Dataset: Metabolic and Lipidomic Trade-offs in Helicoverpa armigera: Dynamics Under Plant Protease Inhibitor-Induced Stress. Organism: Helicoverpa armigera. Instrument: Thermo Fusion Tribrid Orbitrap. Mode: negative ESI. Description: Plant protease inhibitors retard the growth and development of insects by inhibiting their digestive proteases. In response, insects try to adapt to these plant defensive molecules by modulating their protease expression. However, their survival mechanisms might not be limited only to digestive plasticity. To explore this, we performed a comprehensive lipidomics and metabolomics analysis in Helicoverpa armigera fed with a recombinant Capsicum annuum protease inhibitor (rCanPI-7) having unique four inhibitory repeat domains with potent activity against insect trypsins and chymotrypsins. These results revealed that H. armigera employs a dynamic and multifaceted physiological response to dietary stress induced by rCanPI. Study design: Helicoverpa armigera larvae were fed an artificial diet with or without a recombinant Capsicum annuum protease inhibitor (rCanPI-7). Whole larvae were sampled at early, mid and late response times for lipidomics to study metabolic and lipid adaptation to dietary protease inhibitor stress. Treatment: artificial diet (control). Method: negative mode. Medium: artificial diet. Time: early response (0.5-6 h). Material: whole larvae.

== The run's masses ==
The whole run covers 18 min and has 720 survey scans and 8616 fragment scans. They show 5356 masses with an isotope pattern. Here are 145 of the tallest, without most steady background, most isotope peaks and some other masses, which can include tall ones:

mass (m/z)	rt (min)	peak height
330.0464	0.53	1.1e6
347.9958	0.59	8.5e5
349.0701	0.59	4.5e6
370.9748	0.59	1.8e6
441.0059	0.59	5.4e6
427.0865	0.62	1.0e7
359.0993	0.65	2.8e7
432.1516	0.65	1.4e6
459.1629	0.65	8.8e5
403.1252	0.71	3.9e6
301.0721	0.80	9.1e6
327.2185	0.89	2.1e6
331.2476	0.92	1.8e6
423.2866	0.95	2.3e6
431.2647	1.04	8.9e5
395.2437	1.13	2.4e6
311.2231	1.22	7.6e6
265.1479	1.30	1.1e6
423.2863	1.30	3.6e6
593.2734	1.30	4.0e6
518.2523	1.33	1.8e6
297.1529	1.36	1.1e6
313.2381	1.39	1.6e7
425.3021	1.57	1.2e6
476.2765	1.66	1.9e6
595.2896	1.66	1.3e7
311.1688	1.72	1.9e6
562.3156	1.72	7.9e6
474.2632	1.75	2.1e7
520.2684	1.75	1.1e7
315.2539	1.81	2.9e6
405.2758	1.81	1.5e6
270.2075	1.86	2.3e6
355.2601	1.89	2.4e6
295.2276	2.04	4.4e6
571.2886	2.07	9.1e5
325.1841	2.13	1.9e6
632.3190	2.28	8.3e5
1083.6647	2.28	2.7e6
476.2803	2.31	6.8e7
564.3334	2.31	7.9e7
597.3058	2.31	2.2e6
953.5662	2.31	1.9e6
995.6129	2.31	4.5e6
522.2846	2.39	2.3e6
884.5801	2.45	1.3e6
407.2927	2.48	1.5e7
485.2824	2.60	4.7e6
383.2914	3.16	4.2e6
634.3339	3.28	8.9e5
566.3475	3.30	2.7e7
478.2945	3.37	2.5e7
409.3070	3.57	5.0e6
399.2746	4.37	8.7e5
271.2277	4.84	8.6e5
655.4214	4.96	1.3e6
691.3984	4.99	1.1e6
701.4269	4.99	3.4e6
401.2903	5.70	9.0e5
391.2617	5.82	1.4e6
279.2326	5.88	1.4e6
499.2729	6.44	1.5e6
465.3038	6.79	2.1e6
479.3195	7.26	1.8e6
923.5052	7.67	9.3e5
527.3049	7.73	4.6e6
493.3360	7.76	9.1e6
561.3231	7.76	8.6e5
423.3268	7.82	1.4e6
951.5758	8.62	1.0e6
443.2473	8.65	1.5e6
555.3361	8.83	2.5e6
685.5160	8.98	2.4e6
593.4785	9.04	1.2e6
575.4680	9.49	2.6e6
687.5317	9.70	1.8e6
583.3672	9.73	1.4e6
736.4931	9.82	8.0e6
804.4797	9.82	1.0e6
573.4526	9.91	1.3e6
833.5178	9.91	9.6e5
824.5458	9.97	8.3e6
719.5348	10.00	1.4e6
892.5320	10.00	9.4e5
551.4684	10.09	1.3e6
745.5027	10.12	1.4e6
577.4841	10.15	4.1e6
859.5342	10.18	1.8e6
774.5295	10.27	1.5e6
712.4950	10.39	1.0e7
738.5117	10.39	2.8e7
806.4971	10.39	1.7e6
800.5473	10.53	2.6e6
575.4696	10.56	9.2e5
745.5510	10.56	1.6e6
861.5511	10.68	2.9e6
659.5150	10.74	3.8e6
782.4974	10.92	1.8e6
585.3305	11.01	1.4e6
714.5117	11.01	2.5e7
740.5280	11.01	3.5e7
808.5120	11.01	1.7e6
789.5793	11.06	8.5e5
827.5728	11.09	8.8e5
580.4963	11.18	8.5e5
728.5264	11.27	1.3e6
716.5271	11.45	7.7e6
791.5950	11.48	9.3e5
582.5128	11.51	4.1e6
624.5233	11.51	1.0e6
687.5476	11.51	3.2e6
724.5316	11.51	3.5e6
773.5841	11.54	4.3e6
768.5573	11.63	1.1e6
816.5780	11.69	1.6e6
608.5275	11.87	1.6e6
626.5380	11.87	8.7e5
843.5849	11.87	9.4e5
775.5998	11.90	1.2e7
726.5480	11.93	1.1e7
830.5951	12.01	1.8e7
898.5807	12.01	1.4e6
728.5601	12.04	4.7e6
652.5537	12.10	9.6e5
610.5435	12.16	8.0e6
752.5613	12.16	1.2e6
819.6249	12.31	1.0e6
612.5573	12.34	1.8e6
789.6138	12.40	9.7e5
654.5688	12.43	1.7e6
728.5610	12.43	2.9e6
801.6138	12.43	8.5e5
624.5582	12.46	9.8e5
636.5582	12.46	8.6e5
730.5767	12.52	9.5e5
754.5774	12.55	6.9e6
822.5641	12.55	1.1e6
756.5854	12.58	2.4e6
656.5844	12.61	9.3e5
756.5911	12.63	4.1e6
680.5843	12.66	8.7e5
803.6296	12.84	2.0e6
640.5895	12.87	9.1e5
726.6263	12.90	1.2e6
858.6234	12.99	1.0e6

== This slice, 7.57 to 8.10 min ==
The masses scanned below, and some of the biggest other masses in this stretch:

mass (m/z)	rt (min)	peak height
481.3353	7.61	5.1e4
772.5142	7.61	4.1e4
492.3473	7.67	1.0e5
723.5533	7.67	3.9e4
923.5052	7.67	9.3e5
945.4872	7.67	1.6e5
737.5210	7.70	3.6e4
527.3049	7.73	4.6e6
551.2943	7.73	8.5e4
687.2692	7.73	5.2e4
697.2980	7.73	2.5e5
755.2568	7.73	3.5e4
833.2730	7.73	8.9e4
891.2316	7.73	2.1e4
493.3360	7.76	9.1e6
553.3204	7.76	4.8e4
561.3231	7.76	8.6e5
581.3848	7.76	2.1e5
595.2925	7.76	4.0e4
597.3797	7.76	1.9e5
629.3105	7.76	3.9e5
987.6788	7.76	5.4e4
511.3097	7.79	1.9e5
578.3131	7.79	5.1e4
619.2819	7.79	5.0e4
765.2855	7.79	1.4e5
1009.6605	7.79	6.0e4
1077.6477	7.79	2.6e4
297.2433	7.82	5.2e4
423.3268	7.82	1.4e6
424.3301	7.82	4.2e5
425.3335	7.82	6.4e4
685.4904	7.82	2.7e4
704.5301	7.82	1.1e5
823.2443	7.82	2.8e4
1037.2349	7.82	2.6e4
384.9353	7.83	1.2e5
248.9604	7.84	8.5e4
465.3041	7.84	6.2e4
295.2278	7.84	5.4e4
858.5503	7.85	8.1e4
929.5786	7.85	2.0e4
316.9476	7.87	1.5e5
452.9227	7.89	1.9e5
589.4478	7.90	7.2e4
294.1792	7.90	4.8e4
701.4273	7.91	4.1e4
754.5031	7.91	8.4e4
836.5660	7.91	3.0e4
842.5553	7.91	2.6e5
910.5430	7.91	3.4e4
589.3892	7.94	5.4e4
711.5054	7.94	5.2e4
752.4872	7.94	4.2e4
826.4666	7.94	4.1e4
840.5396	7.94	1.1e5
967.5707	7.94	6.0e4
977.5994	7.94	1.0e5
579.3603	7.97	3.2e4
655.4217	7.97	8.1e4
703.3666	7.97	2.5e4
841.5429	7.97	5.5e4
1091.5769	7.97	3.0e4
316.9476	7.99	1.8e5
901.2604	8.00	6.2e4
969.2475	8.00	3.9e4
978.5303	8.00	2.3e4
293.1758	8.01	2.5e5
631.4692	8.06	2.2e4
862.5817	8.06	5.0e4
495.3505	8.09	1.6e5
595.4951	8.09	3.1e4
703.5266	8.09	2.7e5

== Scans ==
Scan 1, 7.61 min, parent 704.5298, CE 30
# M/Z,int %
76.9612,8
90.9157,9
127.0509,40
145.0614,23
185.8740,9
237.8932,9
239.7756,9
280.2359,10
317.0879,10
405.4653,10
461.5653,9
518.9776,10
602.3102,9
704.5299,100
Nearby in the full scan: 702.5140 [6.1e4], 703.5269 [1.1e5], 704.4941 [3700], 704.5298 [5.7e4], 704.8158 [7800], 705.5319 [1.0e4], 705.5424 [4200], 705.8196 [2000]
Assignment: Best ion formula, uncertain: C41H71N2O7-. What was isolated is the M+1 isotope of that ion.

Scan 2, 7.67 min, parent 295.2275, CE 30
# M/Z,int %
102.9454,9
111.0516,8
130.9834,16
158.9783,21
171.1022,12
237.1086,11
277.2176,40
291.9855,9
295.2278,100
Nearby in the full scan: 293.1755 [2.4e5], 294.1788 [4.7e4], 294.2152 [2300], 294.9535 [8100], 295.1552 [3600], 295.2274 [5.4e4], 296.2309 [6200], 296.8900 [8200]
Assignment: Ion formula C18H31O3-; adduct and structure open.

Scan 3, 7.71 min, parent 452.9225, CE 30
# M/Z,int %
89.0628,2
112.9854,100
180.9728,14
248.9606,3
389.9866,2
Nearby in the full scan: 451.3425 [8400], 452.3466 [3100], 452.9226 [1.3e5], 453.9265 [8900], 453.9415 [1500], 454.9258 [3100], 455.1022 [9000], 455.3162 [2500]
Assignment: Reads as inorganic or metal-containing ion.

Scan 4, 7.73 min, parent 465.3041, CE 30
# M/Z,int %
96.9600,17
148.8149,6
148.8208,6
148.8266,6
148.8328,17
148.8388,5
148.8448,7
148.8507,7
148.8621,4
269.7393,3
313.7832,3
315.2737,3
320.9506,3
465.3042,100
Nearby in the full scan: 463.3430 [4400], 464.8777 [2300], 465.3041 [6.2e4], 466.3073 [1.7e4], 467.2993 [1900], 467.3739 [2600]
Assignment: Ion formula C27H45O4S-; adduct and structure open.

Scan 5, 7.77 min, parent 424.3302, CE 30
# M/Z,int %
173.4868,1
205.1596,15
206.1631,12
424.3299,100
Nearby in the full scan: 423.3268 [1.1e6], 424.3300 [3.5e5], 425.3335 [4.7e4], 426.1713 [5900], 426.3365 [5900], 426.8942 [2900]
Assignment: C29H43O2-; most likely C29H44O2 as [M-H]-. No structure assigned. What was isolated is the M+1 isotope of that ion.

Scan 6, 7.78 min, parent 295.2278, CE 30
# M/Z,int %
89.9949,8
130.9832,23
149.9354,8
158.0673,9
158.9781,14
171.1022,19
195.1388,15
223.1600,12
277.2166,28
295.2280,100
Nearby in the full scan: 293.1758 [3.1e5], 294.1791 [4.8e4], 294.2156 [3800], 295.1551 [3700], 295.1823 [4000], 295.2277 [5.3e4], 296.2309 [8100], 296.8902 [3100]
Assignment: Ion formula C18H31O3-; adduct and structure open.

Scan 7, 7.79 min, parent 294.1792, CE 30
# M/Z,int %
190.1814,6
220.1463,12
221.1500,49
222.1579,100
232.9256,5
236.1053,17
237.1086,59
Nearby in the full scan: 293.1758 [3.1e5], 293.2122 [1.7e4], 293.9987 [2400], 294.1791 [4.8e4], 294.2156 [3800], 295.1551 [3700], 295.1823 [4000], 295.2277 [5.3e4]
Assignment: Ion formula C17H25O4-; adduct and structure open. What was isolated is the M+1 isotope of that ion.

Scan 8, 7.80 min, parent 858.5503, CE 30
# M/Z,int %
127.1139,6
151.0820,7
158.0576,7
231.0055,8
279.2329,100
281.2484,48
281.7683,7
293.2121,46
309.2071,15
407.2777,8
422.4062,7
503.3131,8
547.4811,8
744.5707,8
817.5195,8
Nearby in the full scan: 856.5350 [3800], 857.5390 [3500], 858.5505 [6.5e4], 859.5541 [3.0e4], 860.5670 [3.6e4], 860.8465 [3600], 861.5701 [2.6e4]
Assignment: Best ion formula, uncertain: C45H81NO12P-. This scan alone may not settle the call.
Peaks: 231.0055 C8H8O6P-; 279.2329 C18H31O2-; 281.2484 C18H33O2-; 293.2121 C18H29O3-; 309.2071 C18H29O4-; 407.2777 C24H39O5-; 503.3131 C26H48O7P-; 817.5195 C43H78O12P- (C2H3N lost)

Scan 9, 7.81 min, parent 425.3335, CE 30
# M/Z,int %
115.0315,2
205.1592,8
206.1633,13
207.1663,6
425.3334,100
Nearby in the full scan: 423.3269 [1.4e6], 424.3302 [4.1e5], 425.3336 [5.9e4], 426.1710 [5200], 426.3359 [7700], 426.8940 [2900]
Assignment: Best ion formula, uncertain: C29H43O2-. What was isolated is the M+2 isotope of that ion.

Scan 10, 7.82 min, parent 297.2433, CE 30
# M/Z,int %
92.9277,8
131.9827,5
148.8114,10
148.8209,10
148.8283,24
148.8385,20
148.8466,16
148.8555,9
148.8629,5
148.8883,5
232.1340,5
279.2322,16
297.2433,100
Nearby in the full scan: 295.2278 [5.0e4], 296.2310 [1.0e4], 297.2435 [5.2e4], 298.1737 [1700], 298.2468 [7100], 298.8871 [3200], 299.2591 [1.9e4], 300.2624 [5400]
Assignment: Reads as inorganic or metal-containing ion.

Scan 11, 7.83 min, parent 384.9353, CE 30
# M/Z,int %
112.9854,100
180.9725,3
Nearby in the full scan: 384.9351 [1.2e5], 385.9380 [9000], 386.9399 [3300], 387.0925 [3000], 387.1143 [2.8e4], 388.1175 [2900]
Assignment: Reads as inorganic or metal-containing ion.

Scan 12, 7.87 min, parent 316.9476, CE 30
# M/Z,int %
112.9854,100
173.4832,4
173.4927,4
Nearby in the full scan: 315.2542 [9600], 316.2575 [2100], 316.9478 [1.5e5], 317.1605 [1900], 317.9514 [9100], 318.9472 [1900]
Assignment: Reads as inorganic or metal-containing ion. This scan alone may not settle the call.

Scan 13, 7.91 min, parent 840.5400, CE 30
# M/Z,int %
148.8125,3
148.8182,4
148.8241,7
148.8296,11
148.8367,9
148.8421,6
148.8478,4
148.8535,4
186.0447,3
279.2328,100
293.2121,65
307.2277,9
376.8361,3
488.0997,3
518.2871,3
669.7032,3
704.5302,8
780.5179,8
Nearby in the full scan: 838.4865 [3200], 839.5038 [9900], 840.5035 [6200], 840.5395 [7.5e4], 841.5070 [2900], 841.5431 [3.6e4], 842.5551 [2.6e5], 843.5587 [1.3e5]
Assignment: Probably PC 36:5;O, C44H78NO9P, as [M+HCOO]-.
Peaks: 279.2328 C18H31O2-; 293.2121 C18H29O3-; 307.2277 C19H31O3-; 780.5179 C43H75NO9P- (C2H4O2 lost)

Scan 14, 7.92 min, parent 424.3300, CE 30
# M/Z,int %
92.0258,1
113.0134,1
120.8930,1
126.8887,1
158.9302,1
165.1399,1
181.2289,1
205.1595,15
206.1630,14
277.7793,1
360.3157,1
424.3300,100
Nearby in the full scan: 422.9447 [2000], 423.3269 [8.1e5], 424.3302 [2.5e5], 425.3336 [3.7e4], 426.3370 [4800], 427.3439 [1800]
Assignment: C29H43O2-; most likely C29H44O2 as [M-H]-. No structure assigned. What was isolated is the M+1 isotope of that ion.

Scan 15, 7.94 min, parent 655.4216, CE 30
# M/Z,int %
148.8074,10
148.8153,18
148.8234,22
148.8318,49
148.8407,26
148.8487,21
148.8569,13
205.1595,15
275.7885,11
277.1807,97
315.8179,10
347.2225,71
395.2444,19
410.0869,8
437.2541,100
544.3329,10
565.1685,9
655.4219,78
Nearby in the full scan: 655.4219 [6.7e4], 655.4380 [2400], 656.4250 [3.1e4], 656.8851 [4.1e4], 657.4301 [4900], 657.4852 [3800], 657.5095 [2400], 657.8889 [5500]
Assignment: Best ion formula, uncertain: C39H59O8-. This ion alone may not settle the call.
Peaks: 205.1595 C14H21O-; 277.1807 C17H25O3-; 347.2225 C21H31O4-; 395.2444 C22H35O6-; 437.2541 C24H37O7-; 655.4219 C39H59O8- (precursor)

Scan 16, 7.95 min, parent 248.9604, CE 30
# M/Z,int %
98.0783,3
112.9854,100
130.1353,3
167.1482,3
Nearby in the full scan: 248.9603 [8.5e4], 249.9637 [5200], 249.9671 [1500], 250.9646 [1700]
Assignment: Reads as inorganic or metal-containing ion.

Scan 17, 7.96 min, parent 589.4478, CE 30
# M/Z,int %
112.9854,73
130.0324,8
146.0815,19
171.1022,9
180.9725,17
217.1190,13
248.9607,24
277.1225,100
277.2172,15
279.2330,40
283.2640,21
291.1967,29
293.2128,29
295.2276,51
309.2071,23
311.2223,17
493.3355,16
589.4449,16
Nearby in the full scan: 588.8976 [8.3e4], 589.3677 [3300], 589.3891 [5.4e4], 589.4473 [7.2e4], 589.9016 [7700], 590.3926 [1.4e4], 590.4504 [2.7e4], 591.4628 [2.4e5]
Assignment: Best ion formula, uncertain: C36H61O6-. The spectrum may be mixed.
Peaks: 171.1022 C9H15O3-; 277.1225 C19H17O2-; 277.2172 C18H29O2-; 279.2330 C18H31O2-; 283.2640 C18H35O2-; 291.1967 C18H27O3-; 293.2128 C18H29O3-; 295.2276 C18H31O3-; 309.2071 C18H29O4-; 311.2223 C18H31O4-; 589.4449 C36H61O6- (precursor)

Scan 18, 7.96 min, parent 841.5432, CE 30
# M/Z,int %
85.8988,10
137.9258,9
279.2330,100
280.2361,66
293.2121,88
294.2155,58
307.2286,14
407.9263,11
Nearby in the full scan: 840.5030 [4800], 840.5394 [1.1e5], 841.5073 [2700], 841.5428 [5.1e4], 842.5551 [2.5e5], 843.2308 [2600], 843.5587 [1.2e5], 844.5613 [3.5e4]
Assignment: A weak lead: PC 36:5;O, C44H78NO9P, [M+HCOO]-. What was isolated is the M+1 isotope of that ion.

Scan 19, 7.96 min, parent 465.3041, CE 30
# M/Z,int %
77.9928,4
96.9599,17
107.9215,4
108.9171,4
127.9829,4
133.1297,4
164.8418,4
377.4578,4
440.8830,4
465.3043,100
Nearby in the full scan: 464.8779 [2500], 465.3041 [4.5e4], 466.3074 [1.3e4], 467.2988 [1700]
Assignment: [M-H]- of C27H46O4S; best candidate, uncertain: cholesterol sulfate, CC(C)CCCC(C)C1CCC2C3CC=C4CC(OS(=O)(=O)O)CCC4(C)C3CCC12C.

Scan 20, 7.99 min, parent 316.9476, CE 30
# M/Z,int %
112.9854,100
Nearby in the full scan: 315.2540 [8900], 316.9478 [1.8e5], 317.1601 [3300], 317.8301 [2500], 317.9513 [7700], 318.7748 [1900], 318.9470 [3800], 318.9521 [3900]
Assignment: Reads as inorganic or metal-containing ion. This scan alone may not settle the call.

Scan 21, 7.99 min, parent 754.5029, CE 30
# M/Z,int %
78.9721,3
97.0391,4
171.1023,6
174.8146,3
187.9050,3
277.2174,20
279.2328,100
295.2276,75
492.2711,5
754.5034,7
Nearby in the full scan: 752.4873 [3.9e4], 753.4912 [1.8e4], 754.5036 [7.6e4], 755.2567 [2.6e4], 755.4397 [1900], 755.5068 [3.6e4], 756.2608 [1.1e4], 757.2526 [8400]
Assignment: Probably PE 36:4;O, C41H74NO9P, as [M-H]-.
Peaks: 171.1023 C9H15O3-; 277.2174 C18H29O2-; 279.2328 C18H31O2-; 295.2276 C18H31O3-; 492.2711 C23H43NO8P-; 754.5034 C41H73NO9P- (precursor)

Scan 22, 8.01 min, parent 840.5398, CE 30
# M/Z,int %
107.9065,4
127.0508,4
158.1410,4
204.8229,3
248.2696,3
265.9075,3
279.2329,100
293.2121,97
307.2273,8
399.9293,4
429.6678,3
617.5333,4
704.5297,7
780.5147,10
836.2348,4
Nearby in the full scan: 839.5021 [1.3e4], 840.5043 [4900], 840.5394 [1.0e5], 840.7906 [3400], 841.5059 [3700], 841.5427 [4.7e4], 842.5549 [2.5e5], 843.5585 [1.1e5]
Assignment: Probably PC 36:5;O, C44H78NO9P, as [M+HCOO]-.
Peaks: 279.2329 C18H31O2-; 293.2121 C18H29O3-; 307.2273 C19H31O3-; 780.5147 C43H75NO9P- (C2H4O2 lost)

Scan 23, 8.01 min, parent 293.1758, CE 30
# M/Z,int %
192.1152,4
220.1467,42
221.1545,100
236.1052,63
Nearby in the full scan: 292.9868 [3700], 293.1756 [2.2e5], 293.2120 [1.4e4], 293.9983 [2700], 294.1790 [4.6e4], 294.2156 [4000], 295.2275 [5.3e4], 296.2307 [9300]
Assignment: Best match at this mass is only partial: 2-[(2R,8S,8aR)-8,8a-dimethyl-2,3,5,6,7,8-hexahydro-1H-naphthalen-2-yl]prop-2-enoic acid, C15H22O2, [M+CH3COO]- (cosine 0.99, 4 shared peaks). Candidate ion formulas, none certain: C17H25O4-, score 0.90.

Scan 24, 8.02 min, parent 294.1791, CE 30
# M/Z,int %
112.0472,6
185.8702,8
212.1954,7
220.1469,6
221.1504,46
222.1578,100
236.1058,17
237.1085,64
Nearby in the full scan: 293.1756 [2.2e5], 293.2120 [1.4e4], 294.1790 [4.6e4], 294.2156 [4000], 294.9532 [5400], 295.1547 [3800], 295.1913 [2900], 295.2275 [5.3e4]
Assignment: Ion formula C17H25O4-; adduct and structure open. What was isolated is the M+1 isotope of that ion.

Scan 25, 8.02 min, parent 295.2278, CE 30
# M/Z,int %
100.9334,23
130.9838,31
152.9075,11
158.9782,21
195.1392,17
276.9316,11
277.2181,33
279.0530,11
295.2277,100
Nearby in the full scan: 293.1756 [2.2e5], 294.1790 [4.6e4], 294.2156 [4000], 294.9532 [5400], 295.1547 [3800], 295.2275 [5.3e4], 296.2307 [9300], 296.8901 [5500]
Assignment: Ion formula C18H31O3-; adduct and structure open. May be an in-source fragment.

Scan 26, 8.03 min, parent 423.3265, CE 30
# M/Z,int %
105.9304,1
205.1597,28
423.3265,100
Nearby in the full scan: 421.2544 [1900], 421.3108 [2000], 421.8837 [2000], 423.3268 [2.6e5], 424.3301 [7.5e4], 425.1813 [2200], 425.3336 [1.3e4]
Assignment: C29H43O2-; most likely C29H44O2 as [M-H]-. No structure assigned. Likely class: Benzene and substituted derivatives. This scan alone may not settle the call.
Peaks: 205.1597 C14H21O-; 423.3265 C29H43O2- (precursor)

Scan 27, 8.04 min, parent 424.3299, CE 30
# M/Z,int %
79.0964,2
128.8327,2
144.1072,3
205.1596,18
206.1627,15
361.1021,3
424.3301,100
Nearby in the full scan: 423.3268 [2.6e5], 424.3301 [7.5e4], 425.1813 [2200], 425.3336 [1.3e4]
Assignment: Ion formula C29H43O2-; adduct and structure open. What was isolated is the M+1 isotope of that ion.

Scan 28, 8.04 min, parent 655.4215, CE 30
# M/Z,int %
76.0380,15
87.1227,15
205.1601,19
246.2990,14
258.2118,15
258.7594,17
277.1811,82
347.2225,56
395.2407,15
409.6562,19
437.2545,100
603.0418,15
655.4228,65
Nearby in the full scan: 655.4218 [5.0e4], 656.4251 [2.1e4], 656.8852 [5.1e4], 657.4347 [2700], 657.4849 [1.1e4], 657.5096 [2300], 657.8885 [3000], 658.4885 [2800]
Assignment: [M-H]- of C39H60O8; best candidate, uncertain: CC(C)(C)c1cc(CCC(=O)OCC(CO)(CO)COC(=O)CCc2cc(C(C)(C)C)c(O)c(C(C)(C)C)c2)cc(C(C)(C)C)c1O. This scan alone may not settle the call.
Ranked candidates for C39H60O8 [M-H]-: CC(C)(C)c1cc(CCC(=O)OCC(CO)(CO)COC(=O)CCc2cc(C(C)(C)C)c(O)c(C(C)(C)C)c2)cc(C(C)(C)C)c1O: 60%; other: 40%
Peaks: 205.1601 C14H21O-; 277.1811 C17H25O3-; 347.2225 C21H31O4-; 437.2545 C24H37O7-; 655.4228 C39H59O8- (precursor)

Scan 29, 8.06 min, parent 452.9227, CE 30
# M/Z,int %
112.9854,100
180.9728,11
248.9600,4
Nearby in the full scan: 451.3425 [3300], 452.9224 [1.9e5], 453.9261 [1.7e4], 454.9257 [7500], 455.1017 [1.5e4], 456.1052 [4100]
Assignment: Reads as inorganic or metal-containing ion.

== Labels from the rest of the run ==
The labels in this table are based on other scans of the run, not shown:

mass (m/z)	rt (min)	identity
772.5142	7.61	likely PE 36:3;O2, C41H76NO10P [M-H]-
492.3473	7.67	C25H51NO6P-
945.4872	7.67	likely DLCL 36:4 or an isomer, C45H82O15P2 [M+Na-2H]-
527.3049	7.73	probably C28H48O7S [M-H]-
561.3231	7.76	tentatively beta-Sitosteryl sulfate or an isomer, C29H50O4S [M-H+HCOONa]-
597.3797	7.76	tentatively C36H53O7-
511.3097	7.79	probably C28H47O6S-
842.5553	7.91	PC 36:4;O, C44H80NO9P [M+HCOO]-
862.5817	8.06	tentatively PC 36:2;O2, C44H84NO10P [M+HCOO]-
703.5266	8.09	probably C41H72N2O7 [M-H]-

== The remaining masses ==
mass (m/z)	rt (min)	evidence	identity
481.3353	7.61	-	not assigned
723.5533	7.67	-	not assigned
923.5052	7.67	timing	probably [M-H]- of the molecule that gives 945.4872 (likely DLCL 36:4 or an isomer)
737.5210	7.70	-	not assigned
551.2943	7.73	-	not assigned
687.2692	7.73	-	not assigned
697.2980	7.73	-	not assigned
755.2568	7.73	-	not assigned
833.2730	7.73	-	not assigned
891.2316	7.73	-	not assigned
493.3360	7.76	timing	probably [M-H]- of the molecule that gives 561.3231 (tentatively beta-Sitosteryl sulfate or an isomer)
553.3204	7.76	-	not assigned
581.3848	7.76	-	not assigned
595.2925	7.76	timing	probably [M-H+HCOONa]- of the molecule that gives 527.3049 (C28H48O7S)
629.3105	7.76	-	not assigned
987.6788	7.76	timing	probably [2M-H]- of the molecule that gives 561.3231 (tentatively beta-Sitosteryl sulfate or an isomer)
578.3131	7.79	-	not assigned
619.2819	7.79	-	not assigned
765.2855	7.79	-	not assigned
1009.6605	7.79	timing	probably [2M+Na-2H]- of the molecule that gives 561.3231 (tentatively beta-Sitosteryl sulfate or an isomer)
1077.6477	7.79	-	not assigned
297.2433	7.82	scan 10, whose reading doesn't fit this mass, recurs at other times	not assigned (perhaps background, or a peak's tail)
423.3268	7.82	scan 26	probably C29H44O2 [M-H]-
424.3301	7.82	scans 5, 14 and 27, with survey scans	probably an isotope peak of 423.3268
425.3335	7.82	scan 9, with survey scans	probably an isotope peak of 423.3268
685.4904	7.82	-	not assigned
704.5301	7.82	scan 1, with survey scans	probably an isotope peak of 703.5266
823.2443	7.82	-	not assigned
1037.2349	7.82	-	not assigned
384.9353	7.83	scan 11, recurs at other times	probably an inorganic or metal-containing ion (perhaps background, or a peak's tail)
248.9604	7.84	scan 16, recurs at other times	probably an inorganic or metal-containing ion (perhaps background, or a peak's tail)
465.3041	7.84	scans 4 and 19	tentatively cholesterol sulfate, C27H46O4S [M-H]-
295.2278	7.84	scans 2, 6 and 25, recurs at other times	probably C18H31O3- (perhaps background, or a peak's tail)
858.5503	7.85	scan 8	tentatively C45H81NO12P-
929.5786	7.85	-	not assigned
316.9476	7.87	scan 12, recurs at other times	probably an inorganic or metal-containing ion (perhaps background, or a peak's tail)
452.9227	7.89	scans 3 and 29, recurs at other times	probably an inorganic or metal-containing ion (perhaps background, or a peak's tail)
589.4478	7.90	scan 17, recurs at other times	tentatively C36H61O6- (the spectrum may be mixed) (perhaps background, or a peak's tail)
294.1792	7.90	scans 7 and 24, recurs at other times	perhaps an isotope peak of C17H25O4- (perhaps background, or a peak's tail)
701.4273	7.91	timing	probably [M+HCOO]- of the molecule that gives 655.4217 (C39H60O8), usually a lab contaminant
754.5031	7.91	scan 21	likely PE 36:4;O, C41H74NO9P [M-H]-
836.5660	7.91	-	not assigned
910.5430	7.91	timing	probably [M+HCOO+HCOONa]- of the molecule that gives 842.5553 (PC 36:4;O)
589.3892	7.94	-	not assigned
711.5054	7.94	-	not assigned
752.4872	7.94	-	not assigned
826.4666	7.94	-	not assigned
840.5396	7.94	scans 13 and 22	likely PC 36:5;O, C44H78NO9P [M+HCOO]-
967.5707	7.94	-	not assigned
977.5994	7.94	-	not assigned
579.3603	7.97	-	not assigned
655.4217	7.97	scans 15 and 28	tentatively CC(C)(C)c1cc(CCC(=O)OCC(CO)(CO)COC(=O)CCc2cc(C(C)(C)C)c(O)c(C(C)(C)C)c2)cc(C(C)(C)C)c1O, C39H60O8 [M-H]-, usually a lab contaminant
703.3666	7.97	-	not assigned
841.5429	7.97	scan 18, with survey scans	probably an isotope peak of 840.5396
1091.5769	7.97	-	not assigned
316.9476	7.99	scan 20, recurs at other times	probably an inorganic or metal-containing ion (perhaps background, or a peak's tail)
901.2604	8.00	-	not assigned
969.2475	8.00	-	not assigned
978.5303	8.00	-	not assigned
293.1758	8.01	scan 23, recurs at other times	not assigned (perhaps background, or a peak's tail)
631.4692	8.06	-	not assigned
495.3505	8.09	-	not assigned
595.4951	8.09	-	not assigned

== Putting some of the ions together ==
- At 7.67 min, 2 masses probably come from one molecule, likely DLCL 36:4 or an isomer (C45H82O15P2): 945.4872 [M+Na-2H]- and 923.5052 [M-H]-.
- At 7.73 min, 2 masses probably come from one molecule, C28H48O7S: 527.3049 [M-H]- and 595.2925 [M-H+HCOONa]-.
- At 7.76 min, 4 masses probably come from one molecule, tentatively beta-Sitosteryl sulfate or an isomer (C29H50O4S): 561.3231 [M-H+HCOONa]-, 493.3360 [M-H]-, 987.6788 [2M-H]- and 1009.6605 [2M+Na-2H]-.
- At 7.91 min, 2 masses probably come from one molecule, PC 36:4;O (C44H80NO9P): 842.5553 [M+HCOO]- and 910.5430 [M+HCOO+HCOONa]-.
- At 7.97 min, 2 masses probably come from one molecule, tentatively CC(C)(C)c1cc(CCC(=O)OCC(CO)(CO)COC(=O)CCc2cc(C(C)(C)C)c(O)c(C(C)(C)C)c2)cc(C(C)(C)C)c1O (C39H60O8), usually a lab contaminant: 655.4217 [M-H]- and 701.4273 [M+HCOO]-.